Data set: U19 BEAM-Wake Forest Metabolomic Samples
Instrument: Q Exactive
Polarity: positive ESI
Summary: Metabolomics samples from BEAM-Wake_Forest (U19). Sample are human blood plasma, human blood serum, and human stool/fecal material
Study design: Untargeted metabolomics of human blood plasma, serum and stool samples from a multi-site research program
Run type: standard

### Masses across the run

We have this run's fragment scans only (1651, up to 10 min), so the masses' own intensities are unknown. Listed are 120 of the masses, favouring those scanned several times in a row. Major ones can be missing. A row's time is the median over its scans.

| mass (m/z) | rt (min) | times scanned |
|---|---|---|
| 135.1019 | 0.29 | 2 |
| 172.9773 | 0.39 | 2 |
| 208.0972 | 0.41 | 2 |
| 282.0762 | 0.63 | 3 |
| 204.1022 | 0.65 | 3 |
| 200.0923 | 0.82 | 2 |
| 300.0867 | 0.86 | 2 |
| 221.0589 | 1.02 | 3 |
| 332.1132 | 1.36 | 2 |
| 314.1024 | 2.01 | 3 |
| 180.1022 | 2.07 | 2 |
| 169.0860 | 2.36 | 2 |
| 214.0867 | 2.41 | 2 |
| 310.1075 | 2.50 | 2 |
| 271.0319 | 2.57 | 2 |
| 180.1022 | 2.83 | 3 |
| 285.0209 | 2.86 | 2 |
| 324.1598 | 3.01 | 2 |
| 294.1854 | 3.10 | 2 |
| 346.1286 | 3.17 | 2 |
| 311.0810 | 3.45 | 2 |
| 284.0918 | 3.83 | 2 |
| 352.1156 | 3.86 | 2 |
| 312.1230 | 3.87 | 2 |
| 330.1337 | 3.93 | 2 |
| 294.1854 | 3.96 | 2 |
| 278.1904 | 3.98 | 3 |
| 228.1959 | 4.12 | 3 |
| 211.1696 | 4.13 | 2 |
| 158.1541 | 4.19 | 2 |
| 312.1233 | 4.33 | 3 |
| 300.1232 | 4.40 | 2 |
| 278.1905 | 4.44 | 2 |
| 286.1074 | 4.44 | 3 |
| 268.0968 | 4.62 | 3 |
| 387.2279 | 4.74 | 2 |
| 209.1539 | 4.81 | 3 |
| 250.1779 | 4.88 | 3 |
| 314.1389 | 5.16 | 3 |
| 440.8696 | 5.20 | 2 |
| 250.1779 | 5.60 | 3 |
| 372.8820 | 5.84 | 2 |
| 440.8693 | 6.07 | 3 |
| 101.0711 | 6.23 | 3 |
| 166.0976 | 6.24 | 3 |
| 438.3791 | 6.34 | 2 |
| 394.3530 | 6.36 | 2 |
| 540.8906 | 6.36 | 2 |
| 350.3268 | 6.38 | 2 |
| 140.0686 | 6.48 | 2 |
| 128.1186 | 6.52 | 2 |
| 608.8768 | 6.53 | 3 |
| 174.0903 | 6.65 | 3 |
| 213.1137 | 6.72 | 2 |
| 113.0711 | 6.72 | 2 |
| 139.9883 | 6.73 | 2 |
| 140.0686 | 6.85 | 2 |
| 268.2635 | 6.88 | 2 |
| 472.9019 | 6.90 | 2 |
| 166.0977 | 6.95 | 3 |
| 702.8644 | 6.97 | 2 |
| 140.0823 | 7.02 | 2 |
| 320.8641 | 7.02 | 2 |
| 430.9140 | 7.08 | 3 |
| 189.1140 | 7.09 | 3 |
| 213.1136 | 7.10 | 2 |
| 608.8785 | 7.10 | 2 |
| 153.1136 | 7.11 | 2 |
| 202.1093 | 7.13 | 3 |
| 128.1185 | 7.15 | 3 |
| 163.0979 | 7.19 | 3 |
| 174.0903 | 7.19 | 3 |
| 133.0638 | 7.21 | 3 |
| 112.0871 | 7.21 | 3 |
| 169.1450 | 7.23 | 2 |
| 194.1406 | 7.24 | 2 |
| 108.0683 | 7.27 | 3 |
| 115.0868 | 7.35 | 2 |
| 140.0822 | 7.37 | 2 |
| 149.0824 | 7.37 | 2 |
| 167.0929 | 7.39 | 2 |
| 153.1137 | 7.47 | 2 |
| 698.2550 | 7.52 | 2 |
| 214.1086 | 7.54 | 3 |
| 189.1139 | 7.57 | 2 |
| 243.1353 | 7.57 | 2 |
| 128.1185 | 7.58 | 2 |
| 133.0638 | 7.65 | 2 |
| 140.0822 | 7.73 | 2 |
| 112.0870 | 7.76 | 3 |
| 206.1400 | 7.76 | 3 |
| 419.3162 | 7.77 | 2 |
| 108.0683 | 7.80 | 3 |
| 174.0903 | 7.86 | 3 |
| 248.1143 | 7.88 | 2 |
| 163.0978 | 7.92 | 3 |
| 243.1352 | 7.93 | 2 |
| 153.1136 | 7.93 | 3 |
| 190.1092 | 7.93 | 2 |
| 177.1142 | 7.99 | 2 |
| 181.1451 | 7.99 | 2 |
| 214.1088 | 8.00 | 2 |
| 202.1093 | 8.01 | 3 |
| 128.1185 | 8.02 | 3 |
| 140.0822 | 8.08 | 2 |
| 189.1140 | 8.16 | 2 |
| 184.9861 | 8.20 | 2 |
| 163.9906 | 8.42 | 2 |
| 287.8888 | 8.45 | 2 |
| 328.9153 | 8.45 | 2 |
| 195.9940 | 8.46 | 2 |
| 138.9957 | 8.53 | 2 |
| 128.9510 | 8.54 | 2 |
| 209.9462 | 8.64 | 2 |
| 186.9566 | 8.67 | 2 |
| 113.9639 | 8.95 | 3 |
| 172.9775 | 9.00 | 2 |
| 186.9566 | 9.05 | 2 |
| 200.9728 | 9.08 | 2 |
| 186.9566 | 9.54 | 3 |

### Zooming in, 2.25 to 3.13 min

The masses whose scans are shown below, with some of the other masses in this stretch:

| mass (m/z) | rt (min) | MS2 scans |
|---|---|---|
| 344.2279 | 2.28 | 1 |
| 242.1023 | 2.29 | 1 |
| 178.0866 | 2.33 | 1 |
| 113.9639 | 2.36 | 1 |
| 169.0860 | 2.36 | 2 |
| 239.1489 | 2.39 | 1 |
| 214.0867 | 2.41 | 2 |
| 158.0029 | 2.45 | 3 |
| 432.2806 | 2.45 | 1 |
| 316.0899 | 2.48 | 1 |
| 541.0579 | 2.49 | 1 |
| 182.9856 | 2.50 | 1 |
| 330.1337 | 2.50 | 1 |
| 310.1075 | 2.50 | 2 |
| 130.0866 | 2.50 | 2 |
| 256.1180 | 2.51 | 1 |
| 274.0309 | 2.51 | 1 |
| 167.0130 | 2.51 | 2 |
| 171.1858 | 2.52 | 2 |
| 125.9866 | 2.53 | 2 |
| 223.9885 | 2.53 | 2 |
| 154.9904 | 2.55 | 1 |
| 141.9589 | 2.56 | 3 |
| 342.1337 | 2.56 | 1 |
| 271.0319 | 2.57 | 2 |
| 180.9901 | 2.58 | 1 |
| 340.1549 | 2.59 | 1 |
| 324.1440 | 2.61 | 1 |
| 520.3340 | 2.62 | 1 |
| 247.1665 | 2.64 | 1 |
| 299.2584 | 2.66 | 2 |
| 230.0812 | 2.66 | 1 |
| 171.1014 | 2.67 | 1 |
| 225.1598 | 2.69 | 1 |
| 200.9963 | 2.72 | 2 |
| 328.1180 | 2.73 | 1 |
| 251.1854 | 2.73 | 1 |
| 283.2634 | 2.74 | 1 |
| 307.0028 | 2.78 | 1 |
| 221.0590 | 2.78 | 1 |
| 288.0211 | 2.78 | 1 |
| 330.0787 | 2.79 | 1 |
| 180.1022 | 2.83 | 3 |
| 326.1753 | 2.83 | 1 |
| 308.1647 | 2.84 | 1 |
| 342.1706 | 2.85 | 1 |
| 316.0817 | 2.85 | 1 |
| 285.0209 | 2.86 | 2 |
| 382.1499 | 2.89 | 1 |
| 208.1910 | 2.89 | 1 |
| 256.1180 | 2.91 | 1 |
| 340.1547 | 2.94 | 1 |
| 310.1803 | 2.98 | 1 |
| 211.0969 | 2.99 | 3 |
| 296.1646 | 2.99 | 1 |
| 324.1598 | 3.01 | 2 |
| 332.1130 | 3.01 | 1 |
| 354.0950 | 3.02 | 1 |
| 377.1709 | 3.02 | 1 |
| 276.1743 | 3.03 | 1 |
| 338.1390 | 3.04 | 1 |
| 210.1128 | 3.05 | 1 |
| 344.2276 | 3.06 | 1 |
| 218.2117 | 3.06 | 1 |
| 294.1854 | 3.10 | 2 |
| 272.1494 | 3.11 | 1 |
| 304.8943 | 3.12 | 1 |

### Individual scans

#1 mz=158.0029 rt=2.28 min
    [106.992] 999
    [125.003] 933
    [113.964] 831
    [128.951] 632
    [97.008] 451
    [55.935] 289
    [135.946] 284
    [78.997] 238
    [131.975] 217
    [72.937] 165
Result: Reads as iron adduct ion (FeC5H10O2+). This scan alone may not settle the call. Estimated probability 0.95.

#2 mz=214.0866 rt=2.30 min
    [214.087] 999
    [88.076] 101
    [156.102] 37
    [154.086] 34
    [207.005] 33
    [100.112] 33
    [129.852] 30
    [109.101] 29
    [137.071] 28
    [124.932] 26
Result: Tentative composition C13H12NO2+. This scan alone may not settle the call.

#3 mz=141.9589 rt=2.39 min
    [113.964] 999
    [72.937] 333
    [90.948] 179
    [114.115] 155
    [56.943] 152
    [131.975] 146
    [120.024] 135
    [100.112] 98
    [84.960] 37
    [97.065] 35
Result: Likely inorganic or metal-containing ion. Estimated probability 0.80.

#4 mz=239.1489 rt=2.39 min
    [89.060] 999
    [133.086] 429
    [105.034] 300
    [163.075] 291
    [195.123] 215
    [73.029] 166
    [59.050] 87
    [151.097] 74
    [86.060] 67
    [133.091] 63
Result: [M+H]+ of C10H22O6; best candidate, uncertain: pentaethylene glycol, OCCOCCOCCOCCOCCO. Estimated probability 0.54. Class: Organooxygen compounds.
Structure candidates for C10H22O6 [M+H]+, most likely first:
- pentaethylene glycol, OCCOCCOCCOCCOCCO, p=54%
- something else, p=46%
Peak formulas, by exact mass:
- 195.123: C8H19O5+
- 151.097: C6H15O4+
- 133.086: C6H13O3+
- 105.034: C7H5O+
- 89.060: C4H9O2+
- 73.029: C3H5O2+
- 59.050: C3H7O+

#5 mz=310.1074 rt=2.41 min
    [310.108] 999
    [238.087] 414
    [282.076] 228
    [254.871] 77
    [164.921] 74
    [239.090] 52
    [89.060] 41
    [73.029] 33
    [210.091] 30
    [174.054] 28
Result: Tentative composition C18H16NO4+. Estimated probability 0.61.
Structure candidates for C18H15NO4 [M+H]+, most likely first:
- ethyl 4-(1,3-dioxo-4H-isoquinolin-2-yl)benzoate, CCOC(=O)c1ccc(N2C(=O)Cc3ccccc3C2=O)cc1, p=17%
- something else, p=83%
Peak formulas, by exact mass:
- 310.108: C18H16NO4+ precursor
- 282.076: C16H12NO4+
- 238.087: C15H12NO2+
- 210.091: C14H12NO+
- 174.054: C10H8NO2+
- 73.029: C3H5O2+

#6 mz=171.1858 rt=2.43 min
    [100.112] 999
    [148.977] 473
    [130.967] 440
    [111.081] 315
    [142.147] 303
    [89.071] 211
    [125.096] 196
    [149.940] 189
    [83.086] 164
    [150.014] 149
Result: Likely formula C10H22N2 ([M+H]+, ion C10H23N2+). Some main peaks are unassigned, so the spectrum may be mixed.

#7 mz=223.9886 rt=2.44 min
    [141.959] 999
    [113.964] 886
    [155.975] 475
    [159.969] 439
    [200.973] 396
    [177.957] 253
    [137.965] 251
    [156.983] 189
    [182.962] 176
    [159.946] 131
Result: Likely inorganic or metal-containing ion. Estimated probability 0.80.

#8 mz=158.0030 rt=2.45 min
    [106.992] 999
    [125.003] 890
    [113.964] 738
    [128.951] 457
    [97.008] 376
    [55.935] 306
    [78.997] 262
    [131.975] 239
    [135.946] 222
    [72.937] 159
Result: Likely inorganic or metal-containing ion. This scan alone may not settle the call. Estimated probability 0.78.

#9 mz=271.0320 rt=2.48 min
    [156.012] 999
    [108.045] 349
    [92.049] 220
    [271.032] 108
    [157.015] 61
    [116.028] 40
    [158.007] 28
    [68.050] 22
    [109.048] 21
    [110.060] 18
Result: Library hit: sulfamethizole; C9H10N4O2S2; [M+H]+; Cc1nnc(NS(=O)(=O)c2ccc(N)cc2)s1. Compound class: Benzene and substituted derivatives.
Peak formulas, by exact mass:
- 271.032: C9H11N4O2S2+ precursor
- 156.012: C6H6NO2S+ (*S(=O)(=O)c1ccc(N)cc1)
- 116.028: C3H6N3S+
- 110.060: C6H8NO+
- 108.045: C6H6NO+
- 92.049: C6H6N+ (*c1ccc(N)cc1)

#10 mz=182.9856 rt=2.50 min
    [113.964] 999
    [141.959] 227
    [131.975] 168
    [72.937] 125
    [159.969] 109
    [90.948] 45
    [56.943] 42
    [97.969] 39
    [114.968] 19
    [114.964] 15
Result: Likely inorganic or metal-containing ion. Estimated probability 0.80.

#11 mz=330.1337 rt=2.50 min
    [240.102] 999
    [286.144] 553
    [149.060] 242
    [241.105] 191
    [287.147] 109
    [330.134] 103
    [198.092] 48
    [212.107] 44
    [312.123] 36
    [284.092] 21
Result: Likely formula C18H19NO5 ([M+H]+, ion C18H20NO5+). Estimated probability 0.73.
Peak formulas, by exact mass:
- 330.134: C18H20NO5+ precursor
- 286.144: C17H20NO3+
- 240.102: C15H14NO2+
- 212.107: C14H14NO+
- 198.092: C13H12NO+
- 149.060: C9H9O2+

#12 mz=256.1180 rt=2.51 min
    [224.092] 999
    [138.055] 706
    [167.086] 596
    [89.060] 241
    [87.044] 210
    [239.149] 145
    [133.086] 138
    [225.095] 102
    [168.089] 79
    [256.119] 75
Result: Likely formula C12H17NO5 ([M+H]+, ion C12H18NO5+). Estimated probability 0.92.
Peak formulas, by exact mass:
- 256.119: C12H18NO5+ precursor
- 224.092: C11H14NO4+
- 138.055: C7H8NO2+
- 133.086: C6H13O3+
- 89.060: C4H9O2+
- 87.044: C4H7O2+

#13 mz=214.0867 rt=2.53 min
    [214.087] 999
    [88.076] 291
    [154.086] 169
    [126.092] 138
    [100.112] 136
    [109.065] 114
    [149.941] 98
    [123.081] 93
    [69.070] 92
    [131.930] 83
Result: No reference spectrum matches. Ranked ion formulas (unconfirmed): C13H12NO2+, score 0.64. Low-mass fragments fit 88.076 C4H10NO+.

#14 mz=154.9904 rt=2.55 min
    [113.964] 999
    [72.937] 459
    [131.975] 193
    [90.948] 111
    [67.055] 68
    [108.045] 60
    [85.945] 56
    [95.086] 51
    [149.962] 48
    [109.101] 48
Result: Likely inorganic or metal-containing ion. Estimated probability 0.80.

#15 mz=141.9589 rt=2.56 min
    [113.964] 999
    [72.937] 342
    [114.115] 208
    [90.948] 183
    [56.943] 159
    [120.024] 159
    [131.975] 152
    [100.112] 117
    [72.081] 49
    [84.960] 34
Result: Likely inorganic or metal-containing ion. Estimated probability 0.80.

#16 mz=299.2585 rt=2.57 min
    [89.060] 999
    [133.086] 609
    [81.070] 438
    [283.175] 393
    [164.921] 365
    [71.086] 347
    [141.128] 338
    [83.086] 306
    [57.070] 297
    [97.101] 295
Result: Likely formula C18H34O3 ([M+H]+, ion C18H35O3+). Estimated probability 0.85.
Peak formulas, by exact mass:
- 141.128: C9H17O+
- 97.101: C7H13+
- 83.086: C6H11+
- 81.070: C6H9+
- 71.086: C5H11+
- 57.070: C4H9+

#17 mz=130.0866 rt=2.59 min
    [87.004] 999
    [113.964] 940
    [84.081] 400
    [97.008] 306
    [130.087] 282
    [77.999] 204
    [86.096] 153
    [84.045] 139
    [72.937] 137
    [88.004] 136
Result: Likely formula C6H11NO2 ([M+H]+, ion C6H12NO2+). Some main peaks are unassigned, so the spectrum may be mixed.

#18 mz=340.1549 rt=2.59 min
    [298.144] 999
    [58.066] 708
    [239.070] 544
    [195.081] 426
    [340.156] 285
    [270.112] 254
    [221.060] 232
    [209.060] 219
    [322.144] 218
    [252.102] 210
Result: Tentative composition C20H22NO4+. Estimated probability 0.51.
Peak formulas, by exact mass:
- 340.156: C20H22NO4+ precursor
- 322.144: C20H20NO3+
- 298.144: C18H20NO3+
- 270.112: C16H16NO3+
- 252.102: C16H14NO2+
- 239.070: C15H11O3+
- 221.060: C15H9O2+
- 209.060: C14H9O2+
- 195.081: C14H11O+
- 58.066: C3H8N+

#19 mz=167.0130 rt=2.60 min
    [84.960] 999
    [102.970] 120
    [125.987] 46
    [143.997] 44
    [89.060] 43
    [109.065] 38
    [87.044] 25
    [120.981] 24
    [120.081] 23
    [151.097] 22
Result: Likely inorganic or metal-containing ion. Estimated probability 0.80.

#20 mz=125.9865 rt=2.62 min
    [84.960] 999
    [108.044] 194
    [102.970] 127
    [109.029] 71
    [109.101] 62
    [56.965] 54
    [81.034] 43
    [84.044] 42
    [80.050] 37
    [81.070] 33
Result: Reads as calcium adduct ion (CaC3H4NO2+). Estimated probability 0.65.

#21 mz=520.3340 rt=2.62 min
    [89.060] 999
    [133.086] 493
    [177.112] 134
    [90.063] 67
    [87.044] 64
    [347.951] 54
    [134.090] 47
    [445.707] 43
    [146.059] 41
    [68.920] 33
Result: [M+NH4]+ of undecaethylene glycol (C22H46O12); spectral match. C(COCCOCCOCCOCCOCCOCCO)OCCOCCOCCOCCO.
Peak formulas, by exact mass:
- 177.112: C8H17O4+ (*CCOCCOCCOCCO)
- 133.086: C6H13O3+ (*CCOCCOCCO)
- 89.060: C4H9O2+ (*CCOCCO)
- 87.044: C4H7O2+

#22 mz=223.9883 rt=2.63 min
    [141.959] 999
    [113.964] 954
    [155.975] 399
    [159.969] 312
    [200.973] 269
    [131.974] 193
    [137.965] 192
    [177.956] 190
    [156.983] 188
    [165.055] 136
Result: Likely inorganic or metal-containing ion. Estimated probability 0.80.

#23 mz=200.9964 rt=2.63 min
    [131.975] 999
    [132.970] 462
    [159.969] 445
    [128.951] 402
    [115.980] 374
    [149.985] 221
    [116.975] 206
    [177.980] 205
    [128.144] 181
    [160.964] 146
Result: Likely inorganic or metal-containing ion. Estimated probability 0.80.

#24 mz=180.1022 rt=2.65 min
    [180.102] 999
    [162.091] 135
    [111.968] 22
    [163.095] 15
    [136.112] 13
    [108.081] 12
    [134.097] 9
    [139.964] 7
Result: Ion formula C10H14NO2+; adduct and structure open. Estimated probability 1.00.
Peak formulas, by exact mass:
- 180.102: C10H14NO2+ precursor
- 162.091: C10H12NO+
- 136.112: C9H14N+
- 134.097: C9H12N+
- 108.081: C7H10N+

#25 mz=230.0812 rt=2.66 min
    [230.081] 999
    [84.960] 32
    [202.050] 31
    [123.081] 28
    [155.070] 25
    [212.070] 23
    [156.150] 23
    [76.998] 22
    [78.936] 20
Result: Tentative composition C13H12NO3+.

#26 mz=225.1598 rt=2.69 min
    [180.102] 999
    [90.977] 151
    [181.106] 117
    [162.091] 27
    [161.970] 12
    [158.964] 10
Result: Likely formula C12H20N2O2 ([M+H]+, ion C12H21N2O2+). Estimated probability 0.82.
Structure candidates for C12H20N2O2 [M+H]+, most likely first:
- 2,5-bis[(dimethylamino)methyl]benzene-1,4-diol, CN(C)Cc1cc(O)c(CN(C)C)cc1O, p=10%
- something else, p=90%
Peak formulas, by exact mass:
- 180.102: C10H14NO2+

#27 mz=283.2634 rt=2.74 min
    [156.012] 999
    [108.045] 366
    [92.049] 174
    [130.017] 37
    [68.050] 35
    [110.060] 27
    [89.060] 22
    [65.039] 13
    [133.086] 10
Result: Ion formula C18H35O2+; adduct and structure open. This scan alone may not settle the call. Some main peaks are unassigned, so the spectrum may be mixed.

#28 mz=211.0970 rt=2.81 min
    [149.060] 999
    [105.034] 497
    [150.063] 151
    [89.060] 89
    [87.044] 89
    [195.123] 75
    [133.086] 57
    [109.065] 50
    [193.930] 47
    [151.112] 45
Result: Likely formula C11H14O4 ([M+H]+, ion C11H15O4+). Estimated probability 0.94. Class: Benzene and substituted derivatives.
Structure candidates for C11H14O4 [M+H]+, most likely first:
- 2-(2-Hydroxyethoxy)ethyl benzoate, O=C(OCCOCCO)c1ccccc1, p=57%
- something else, p=43%
Peak formulas, by exact mass:
- 149.060: C9H9O2+
- 109.065: C7H9O+
- 105.034: C7H5O+
- 89.060: C4H9O2+
- 87.044: C4H7O2+

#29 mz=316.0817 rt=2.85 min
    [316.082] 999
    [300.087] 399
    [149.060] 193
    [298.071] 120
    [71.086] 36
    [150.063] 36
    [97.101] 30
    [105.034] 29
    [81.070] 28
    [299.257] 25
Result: Tentative composition C16H14NO6+.

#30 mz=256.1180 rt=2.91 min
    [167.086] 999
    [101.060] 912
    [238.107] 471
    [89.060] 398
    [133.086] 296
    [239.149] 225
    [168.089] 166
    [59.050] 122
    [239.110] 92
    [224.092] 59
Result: Tentative composition C12H18NO5+. Estimated probability 0.61.
Peak formulas, by exact mass:
- 238.107: C12H16NO4+
- 224.092: C11H14NO4+
- 133.086: C6H13O3+
- 101.060: C5H9O2+
- 89.060: C4H9O2+
- 59.050: C3H7O+

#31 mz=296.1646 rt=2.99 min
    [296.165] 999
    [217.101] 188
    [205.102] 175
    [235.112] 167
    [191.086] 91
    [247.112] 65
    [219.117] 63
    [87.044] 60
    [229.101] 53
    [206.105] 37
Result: Likely formula C19H21NO2 ([M+H]+, ion C19H22NO2+). Estimated probability 0.93.
Peak formulas, by exact mass:
- 296.165: C19H22NO2+ precursor
- 247.112: C18H15O+
- 235.112: C17H15O+
- 229.101: C18H13+
- 219.117: C17H15+
- 217.101: C17H13+
- 205.102: C16H13+
- 191.086: C15H11+
- 87.044: C4H7O2+

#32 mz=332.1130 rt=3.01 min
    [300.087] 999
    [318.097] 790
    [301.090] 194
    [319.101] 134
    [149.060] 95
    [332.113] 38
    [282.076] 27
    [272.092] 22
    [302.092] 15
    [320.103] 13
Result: Ion formula C17H18NO6+; adduct and structure open. Estimated probability 0.99.
Peak formulas, by exact mass:
- 332.113: C17H18NO6+ precursor
- 318.097: C16H16NO6+
- 300.087: C16H14NO5+
- 149.060: C9H9O2+

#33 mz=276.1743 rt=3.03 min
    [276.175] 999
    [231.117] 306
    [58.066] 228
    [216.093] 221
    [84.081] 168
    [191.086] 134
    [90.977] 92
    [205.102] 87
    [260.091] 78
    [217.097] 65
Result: Likely formula C20H21N ([M+H]+, ion C20H22N+). Estimated probability 0.92.
Structure candidates for C20H21N [M+H]+, most likely first:
- cyclobenzaprine, CN(C)CCC=C1c2ccccc2C=Cc2ccccc21, p=44%
- CN(C)CCC=C1C=c2ccccc2=Cc2ccccc21, p=6%
- something else, p=50%
Peak formulas, by exact mass:
- 276.175: C20H22N+ precursor
- 231.117: C18H15+
- 216.093: C17H12+•
- 205.102: C16H13+
- 191.086: C15H11+
- 84.081: C5H10N+
- 58.066: C3H8N+

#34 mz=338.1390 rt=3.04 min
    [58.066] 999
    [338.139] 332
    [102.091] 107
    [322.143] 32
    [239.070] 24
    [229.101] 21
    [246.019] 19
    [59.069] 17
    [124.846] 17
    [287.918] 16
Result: Precursor ion composition C20H20NO4+; no structure assigned.
Peak formulas, by exact mass:
- 338.139: C20H20NO4+ precursor
- 102.091: C5H12NO+
- 58.066: C3H8N+

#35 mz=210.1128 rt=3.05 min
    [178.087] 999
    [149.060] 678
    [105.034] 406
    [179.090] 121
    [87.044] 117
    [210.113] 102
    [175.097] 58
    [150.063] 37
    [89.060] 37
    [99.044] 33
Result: Likely formula C11H15NO3 ([M+H]+, ion C11H16NO3+). Estimated probability 0.84.
Peak formulas, by exact mass:
- 210.113: C11H16NO3+ precursor
- 178.087: C10H12NO2+
- 149.060: C9H9O2+
- 105.034: C7H5O+
- 87.044: C4H7O2+

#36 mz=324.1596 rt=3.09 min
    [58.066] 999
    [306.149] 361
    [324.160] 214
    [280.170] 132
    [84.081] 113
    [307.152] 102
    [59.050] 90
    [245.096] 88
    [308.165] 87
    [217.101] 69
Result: Likely formula C20H21NO3 ([M+H]+, ion C20H22NO3+). Estimated probability 0.76.
Structure candidates for C20H21NO3 [M+H]+, most likely first:
- CN(C)CCC=C1c2ccccc2COc2ccc(C(=O)O)cc21, p=40%
- something else, p=60%
Peak formulas, by exact mass:
- 324.160: C20H22NO3+ precursor
- 306.149: C20H20NO2+
- 280.170: C19H22NO+
- 245.096: C18H13O+
- 217.101: C17H13+
- 84.081: C5H10N+
- 59.050: C3H7O+
- 58.066: C3H8N+

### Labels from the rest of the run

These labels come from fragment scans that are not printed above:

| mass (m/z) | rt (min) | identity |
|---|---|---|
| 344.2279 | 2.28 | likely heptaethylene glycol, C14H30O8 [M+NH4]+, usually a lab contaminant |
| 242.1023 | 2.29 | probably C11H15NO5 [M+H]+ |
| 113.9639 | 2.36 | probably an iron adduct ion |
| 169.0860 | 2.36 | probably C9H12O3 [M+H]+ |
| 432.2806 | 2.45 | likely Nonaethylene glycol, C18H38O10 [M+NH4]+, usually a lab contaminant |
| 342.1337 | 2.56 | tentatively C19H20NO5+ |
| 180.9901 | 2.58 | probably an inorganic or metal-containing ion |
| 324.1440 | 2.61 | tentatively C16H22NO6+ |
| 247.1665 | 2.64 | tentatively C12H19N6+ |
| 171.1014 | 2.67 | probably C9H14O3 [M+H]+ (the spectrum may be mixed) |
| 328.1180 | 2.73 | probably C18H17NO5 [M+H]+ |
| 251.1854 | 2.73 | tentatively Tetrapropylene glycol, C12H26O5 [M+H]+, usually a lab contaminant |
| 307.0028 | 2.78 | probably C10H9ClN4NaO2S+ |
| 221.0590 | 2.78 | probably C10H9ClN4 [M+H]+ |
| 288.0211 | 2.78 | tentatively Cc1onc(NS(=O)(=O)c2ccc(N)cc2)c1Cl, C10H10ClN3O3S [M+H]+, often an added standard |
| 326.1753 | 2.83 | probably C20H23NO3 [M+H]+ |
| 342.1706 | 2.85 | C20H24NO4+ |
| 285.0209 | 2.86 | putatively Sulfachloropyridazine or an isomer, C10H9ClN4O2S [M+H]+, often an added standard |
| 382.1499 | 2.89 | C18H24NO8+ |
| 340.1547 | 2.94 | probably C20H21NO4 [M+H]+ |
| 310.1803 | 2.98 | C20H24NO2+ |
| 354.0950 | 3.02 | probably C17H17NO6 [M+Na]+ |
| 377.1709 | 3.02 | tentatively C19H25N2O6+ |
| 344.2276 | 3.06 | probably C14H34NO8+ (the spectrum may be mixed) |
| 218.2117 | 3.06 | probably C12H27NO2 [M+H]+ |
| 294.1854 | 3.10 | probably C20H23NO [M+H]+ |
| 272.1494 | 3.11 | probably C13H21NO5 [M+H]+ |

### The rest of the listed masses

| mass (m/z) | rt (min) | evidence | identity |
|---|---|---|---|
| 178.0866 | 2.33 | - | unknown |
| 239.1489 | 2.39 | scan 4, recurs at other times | tentatively pentaethylene glycol, C10H22O6 [M+H]+, usually a lab contaminant (perhaps background, or a peak's tail) |
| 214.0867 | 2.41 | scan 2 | tentatively C13H12NO2+ |
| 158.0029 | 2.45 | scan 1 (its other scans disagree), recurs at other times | probably an iron adduct ion (perhaps background, or a peak's tail) |
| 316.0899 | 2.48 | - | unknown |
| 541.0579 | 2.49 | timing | probably [2M+H]+ of the molecule that gives 271.0319 (putatively sulfamethizole), often an added standard |
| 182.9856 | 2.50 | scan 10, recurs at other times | probably an inorganic or metal-containing ion (perhaps background, or a peak's tail) |
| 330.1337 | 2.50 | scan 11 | probably C18H19NO5 [M+H]+ |
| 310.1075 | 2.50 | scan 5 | tentatively C18H16NO4+ |
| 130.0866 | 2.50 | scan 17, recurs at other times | probably C6H11NO2 [M+H]+ (the spectrum may be mixed) (perhaps background, or a peak's tail) |
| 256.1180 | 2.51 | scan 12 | probably C12H17NO5 [M+H]+ |
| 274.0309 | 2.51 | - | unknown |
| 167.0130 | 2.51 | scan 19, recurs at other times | probably an inorganic or metal-containing ion (perhaps background, or a peak's tail) |
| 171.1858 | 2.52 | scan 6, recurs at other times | probably C10H22N2 [M+H]+ (the spectrum may be mixed) (perhaps background, or a peak's tail) |
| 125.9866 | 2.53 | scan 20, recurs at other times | probably a calcium adduct ion (perhaps background, or a peak's tail) |
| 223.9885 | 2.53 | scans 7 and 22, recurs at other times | probably an inorganic or metal-containing ion (perhaps background, or a peak's tail) |
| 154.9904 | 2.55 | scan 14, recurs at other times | probably an inorganic or metal-containing ion (perhaps background, or a peak's tail) |
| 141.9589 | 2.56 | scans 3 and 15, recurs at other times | probably an inorganic or metal-containing ion (perhaps background, or a peak's tail) |
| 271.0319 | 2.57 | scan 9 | putatively sulfamethizole, C9H10N4O2S2 [M+H]+, often an added standard |
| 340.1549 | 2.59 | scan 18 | tentatively C20H22NO4+ |
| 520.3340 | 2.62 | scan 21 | putatively undecaethylene glycol, C22H46O12 [M+NH4]+, usually a lab contaminant |
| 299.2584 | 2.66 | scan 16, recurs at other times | probably C18H34O3 [M+H]+ (perhaps background, or a peak's tail) |
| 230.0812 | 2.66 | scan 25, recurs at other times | tentatively C13H12NO3+ (perhaps background, or a peak's tail) |
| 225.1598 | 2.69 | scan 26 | probably C12H20N2O2 [M+H]+ |
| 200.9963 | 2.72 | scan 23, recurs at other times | probably an inorganic or metal-containing ion (perhaps background, or a peak's tail) |
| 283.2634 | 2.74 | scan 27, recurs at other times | probably C18H35O2+ (the spectrum may be mixed) (perhaps background, or a peak's tail) |
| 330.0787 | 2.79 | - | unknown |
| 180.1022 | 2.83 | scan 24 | C10H14NO2+ |
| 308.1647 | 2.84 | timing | probably [M+H-H2O]+ of the molecule that gives 326.1753 (C20H23NO3) |
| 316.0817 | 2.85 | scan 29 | tentatively C16H14NO6+ |
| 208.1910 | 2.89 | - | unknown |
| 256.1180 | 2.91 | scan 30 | tentatively C12H18NO5+ |
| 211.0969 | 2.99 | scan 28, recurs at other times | probably C11H14O4 [M+H]+ (perhaps background, or a peak's tail) |
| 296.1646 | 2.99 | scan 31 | probably C19H21NO2 [M+H]+ |
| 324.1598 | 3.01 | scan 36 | probably C20H21NO3 [M+H]+ |
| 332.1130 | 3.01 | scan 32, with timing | probably [M+H]+ of the molecule that gives 354.0950 (C17H17NO6) |
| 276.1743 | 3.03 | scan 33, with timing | probably [M+H-H2O]+ of the molecule that gives 294.1854 (C20H23NO) |
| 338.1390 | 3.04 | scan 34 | C20H20NO4+ |
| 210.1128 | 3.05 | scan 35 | probably C11H15NO3 [M+H]+ |
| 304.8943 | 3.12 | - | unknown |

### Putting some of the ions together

- At 2.57 min, 2 masses probably come from one molecule, putatively sulfamethizole (C9H10N4O2S2), often an added standard: 271.0319 [M+H]+ and 541.0579 [2M+H]+.
- At 2.83 min, 2 masses probably come from one molecule, C20H23NO3: 326.1753 [M+H]+ and 308.1647 [M+H-H2O]+.
- At 3.02 min, 2 masses probably come from one molecule, C17H17NO6: 354.0950 [M+Na]+ and 332.1130 [M+H]+.
- At 3.10 min, 2 masses probably come from one molecule, C20H23NO: 294.1854 [M+H]+ and 276.1743 [M+H-H2O]+.